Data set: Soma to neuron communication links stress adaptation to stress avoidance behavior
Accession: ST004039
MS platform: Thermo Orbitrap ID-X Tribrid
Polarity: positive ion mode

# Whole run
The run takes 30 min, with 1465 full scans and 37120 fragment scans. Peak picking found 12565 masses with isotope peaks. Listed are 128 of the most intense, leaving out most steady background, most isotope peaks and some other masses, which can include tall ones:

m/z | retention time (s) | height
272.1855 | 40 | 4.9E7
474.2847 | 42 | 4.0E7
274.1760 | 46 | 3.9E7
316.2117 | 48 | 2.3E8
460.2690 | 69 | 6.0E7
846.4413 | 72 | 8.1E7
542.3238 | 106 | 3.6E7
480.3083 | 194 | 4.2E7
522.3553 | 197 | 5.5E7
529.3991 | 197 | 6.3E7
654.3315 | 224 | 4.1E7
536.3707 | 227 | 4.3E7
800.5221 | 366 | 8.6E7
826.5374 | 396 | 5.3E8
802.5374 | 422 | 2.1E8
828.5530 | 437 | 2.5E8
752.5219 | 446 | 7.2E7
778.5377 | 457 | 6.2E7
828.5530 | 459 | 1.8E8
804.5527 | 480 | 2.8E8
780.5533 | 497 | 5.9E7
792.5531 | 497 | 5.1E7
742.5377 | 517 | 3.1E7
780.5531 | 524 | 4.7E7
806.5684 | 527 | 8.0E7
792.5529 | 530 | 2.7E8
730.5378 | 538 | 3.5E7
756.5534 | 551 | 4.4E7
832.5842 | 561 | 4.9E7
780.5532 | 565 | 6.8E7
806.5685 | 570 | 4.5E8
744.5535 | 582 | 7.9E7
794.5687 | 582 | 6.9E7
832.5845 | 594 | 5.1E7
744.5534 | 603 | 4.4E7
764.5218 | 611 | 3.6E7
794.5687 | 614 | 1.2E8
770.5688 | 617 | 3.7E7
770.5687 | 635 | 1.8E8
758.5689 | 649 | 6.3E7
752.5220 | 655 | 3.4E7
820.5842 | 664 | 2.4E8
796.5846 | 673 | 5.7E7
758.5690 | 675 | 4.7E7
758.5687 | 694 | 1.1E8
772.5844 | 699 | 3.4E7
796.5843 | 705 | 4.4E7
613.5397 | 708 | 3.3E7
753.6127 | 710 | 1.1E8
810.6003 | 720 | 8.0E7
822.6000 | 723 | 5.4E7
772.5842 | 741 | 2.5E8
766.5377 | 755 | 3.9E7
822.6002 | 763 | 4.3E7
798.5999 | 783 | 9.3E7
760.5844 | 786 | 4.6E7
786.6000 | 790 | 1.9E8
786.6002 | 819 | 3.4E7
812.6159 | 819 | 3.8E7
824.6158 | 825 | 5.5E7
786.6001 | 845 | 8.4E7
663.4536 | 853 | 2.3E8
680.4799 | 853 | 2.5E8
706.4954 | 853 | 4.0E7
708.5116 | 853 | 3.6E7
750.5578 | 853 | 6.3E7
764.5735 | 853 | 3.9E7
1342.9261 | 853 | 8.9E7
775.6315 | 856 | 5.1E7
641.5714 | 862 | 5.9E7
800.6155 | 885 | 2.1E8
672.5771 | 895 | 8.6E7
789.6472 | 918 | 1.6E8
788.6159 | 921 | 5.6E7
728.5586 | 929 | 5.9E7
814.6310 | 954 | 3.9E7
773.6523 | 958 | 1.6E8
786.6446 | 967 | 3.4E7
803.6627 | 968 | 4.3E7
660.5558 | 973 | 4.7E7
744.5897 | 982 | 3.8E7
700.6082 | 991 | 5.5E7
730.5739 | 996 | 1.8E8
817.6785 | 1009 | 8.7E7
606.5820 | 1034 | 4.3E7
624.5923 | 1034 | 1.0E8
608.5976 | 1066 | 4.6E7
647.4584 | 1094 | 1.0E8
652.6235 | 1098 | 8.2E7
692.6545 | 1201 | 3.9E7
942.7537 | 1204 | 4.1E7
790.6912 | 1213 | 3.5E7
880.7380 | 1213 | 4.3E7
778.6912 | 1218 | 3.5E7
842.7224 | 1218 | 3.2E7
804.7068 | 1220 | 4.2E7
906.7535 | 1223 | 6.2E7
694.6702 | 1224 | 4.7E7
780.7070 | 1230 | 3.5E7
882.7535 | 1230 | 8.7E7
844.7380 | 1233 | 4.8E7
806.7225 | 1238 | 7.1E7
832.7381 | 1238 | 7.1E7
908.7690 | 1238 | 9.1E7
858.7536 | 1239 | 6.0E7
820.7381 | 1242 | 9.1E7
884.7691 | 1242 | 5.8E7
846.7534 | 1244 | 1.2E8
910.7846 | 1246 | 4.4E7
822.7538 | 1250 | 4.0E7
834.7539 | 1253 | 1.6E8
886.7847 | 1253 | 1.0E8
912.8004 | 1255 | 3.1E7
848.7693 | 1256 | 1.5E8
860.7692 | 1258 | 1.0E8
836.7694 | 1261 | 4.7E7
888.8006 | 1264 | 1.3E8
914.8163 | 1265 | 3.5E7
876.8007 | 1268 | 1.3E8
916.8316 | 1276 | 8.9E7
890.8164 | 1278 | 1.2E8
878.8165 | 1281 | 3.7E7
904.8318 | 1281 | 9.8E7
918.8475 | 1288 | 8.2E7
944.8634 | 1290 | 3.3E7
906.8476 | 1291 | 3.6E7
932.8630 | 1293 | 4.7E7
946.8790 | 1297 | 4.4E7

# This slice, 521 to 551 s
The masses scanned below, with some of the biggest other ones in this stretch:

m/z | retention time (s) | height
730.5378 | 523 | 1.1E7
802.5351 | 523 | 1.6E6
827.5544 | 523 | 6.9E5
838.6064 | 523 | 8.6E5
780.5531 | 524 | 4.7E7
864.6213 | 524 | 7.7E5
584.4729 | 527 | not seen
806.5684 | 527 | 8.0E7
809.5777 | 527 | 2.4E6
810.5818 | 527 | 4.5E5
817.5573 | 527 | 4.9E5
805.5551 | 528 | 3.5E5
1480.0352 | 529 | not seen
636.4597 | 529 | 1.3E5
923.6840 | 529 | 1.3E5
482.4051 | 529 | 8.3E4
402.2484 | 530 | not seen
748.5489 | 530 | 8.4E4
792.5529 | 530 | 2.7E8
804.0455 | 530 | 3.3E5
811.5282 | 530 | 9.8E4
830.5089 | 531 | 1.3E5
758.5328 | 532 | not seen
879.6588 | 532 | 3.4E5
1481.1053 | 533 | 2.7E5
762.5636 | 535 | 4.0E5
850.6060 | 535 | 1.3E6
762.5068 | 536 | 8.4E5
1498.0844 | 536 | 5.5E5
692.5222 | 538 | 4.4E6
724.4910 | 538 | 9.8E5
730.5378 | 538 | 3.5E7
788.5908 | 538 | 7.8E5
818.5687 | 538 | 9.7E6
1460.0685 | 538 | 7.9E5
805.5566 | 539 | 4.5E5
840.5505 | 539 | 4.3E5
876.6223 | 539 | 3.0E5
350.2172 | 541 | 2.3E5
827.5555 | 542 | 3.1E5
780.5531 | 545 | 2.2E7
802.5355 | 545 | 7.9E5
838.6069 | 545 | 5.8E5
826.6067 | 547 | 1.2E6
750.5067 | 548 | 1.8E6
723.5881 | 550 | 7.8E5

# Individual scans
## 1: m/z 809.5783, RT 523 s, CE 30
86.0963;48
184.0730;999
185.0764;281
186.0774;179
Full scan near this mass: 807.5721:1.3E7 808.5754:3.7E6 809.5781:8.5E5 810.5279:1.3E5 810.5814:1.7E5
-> Ion formula probably C45H82N2O8P+.
Peak assignments: 86.0963 C5H12N+; 184.0730 C5H15NO4P+

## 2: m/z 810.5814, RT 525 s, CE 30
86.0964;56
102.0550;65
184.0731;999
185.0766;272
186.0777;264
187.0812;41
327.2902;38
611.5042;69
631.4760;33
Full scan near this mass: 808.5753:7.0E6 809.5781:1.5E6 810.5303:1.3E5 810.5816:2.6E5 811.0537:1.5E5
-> Small ions: 102.0550 C4H8NO2+, 86.0964 C5H12N+. Formula: undetermined. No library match. The spectrum may be mixed.

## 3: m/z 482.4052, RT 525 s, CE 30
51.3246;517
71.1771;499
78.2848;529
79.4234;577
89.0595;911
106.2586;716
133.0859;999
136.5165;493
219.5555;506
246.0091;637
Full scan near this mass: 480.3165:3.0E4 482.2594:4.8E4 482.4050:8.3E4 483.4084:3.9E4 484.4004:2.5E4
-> Composition C25H56NO7+; not identified further. This scan alone may not settle the call. Some main peaks are unassigned, so the spectrum may be mixed.

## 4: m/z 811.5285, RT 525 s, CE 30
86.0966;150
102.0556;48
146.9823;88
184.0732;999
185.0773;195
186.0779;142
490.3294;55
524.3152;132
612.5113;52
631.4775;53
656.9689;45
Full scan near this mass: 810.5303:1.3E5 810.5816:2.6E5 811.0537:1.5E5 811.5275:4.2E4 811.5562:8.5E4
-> Ion formula probably C44H77NO10P+. The selected precursor is its M+1 isotope peak. (p = 0.68) The spectrum may be mixed.

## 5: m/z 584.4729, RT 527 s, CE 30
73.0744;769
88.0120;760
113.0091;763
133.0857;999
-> [M+NH4]+ of C30H62O9; a weak lead is CCCCCCCCCCCCCCOCCOCCOCCOCCOCCOCCOCCOCCO or something close to it.

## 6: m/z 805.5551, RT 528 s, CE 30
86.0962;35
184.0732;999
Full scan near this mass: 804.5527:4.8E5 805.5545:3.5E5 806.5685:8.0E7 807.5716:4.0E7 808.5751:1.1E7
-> Probably PC 38:7, C46H78NO8P, as [M+H]+. The selected precursor is its M+1 isotope peak. (p = 0.87)

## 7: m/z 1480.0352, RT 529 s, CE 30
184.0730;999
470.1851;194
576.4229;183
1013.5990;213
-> Ion formula probably C82H149N2O16P2+.
Peak assignments: 184.0730 C5H15NO4P+; 1013.5990 C52H91N2O13P2+

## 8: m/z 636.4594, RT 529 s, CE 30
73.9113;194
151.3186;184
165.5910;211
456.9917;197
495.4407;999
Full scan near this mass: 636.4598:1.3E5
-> Composition C33H67NO8P+; not identified further. (p = 0.98). Likely class: Glycerophospholipids.
Peak assignments: 495.4407 C31H59O4+

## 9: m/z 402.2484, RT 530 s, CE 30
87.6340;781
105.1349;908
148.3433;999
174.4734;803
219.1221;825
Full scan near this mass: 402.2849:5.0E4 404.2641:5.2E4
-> Ion formula probably C20H36NO7+. This scan alone may not settle the call. Some main peaks are unassigned, so the spectrum may be mixed.

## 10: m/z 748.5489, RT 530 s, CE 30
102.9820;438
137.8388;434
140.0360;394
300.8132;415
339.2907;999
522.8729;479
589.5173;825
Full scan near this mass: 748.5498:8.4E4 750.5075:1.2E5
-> Ion formula probably C40H79NO9P+. (p = 0.57).
Peak assignments: 339.2907 C24H37N+•; 589.5173 C38H69O4+

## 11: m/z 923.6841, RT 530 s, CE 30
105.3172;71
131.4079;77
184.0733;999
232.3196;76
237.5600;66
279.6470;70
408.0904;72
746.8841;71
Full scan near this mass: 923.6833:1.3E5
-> Probably PC 44:6;O, C52H92NO9P, as [M+NH4]+. (p = 0.82).
Peak assignments: 184.0733 C5H15NO4P+

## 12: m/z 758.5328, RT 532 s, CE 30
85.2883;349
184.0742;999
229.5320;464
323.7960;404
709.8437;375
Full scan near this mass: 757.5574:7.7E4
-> Composition C41H77NO9P+; not identified further. Some main peaks are unassigned, so the spectrum may be mixed.

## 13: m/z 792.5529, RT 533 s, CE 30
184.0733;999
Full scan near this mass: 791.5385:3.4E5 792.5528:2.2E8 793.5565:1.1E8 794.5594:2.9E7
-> Ion formula probably C45H79NO8P+.
Peak assignments: 184.0733 C5H15NO4P+

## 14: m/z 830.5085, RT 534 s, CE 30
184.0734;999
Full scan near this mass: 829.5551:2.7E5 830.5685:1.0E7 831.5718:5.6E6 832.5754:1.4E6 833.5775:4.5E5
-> Ion formula probably C45H78KNO8P+. The spectrum may be mixed.

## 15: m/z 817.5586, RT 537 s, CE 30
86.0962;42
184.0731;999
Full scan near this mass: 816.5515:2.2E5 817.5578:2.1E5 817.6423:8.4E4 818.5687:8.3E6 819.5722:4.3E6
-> Ion formula probably C47H79NO8P+. The selected precursor is its M+1 isotope peak. (p = 0.51)

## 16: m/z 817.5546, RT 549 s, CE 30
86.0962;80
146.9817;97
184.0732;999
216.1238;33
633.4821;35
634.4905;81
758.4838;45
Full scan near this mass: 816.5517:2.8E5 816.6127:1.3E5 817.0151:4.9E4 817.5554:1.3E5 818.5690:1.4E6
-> Ion formula probably C45H80NNaO8P+. (p = 0.82) Likely class: Glycerophospholipids. The selected precursor is its M+1 isotope peak.

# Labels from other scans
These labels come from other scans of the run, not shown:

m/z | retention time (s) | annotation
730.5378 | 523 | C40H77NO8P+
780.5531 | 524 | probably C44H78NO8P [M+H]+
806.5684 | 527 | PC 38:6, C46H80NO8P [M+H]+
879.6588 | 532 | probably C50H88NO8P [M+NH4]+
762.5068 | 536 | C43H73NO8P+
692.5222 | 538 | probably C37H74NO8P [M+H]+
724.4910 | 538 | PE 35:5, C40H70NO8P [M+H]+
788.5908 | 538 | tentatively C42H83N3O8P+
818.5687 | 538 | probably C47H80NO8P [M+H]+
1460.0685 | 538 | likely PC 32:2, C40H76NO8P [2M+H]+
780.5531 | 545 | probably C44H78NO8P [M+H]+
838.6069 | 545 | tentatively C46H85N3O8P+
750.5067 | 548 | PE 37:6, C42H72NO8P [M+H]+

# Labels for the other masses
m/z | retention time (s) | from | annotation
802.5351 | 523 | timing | probably [M+Na]+ of the molecule that gives 780.5531 (C44H78NO8P)
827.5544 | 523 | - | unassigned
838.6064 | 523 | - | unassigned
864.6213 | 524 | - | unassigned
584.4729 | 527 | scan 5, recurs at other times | tentatively CCCCCCCCCCCCCCOCCOCCOCCOCCOCCOCCOCCOCCO or an isomer, C30H62O9 [M+NH4]+, usually a lab contaminant (not in the survey scan, so doubtful) (perhaps background, or a peak's tail)
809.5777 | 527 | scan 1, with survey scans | probably an isotope peak of 806.5684, and not the ion that its scan alone suggests
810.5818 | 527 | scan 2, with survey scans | probably an isotope peak of 806.5684
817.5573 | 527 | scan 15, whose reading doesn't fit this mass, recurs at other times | unassigned (perhaps background, or a peak's tail)
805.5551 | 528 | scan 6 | perhaps an isotope peak of C46H79NO8P+
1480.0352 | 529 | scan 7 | tentatively C82H149N2O16P2+ (not in the survey scan, so doubtful)
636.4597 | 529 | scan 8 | C33H67NO8P+
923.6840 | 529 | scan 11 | likely PC 44:6;O, C52H92NO9P [M+NH4]+
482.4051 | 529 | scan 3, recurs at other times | probably C25H56NO7+ (the spectrum may be mixed) (perhaps background, or a peak's tail)
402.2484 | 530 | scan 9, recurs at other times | tentatively C20H36NO7+ (the spectrum may be mixed) (not in the survey scan, so doubtful) (perhaps background, or a peak's tail)
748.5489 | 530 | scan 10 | tentatively C40H79NO9P+
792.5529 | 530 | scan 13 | tentatively C45H79NO8P+
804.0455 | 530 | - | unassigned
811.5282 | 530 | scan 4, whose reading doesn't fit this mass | unassigned
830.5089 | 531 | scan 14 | tentatively C45H78KNO8P+ (the spectrum may be mixed)
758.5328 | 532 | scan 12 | probably C41H77NO9P+ (the spectrum may be mixed) (not in the survey scan, so doubtful)
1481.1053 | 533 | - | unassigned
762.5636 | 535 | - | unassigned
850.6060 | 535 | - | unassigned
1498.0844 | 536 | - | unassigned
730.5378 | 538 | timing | probably [M+H]+ of the molecule that gives 1460.0685 (likely PC 32:2)
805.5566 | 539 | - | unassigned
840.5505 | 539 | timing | probably [M+Na]+ of the molecule that gives 818.5687 (C47H80NO8P)
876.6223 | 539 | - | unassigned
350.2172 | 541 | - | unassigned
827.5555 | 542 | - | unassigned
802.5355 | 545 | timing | probably [M+Na]+ of the molecule that gives 780.5531 (C44H78NO8P)
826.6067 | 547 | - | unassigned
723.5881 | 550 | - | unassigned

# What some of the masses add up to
- At 524 s, 2 masses probably come from one molecule, C44H78NO8P: 780.5531 [M+H]+ and 802.5351 [M+Na]+.
- At 538 s, 2 masses probably come from one molecule, likely PC 32:2 (C40H76NO8P): 1460.0685 [2M+H]+ and 730.5378 [M+H]+.
- At 538 s, 2 masses probably come from one molecule, C47H80NO8P: 818.5687 [M+H]+ and 840.5505 [M+Na]+.
- At 545 s, 2 masses probably come from one molecule, C44H78NO8P: 780.5531 [M+H]+ and 802.5355 [M+Na]+.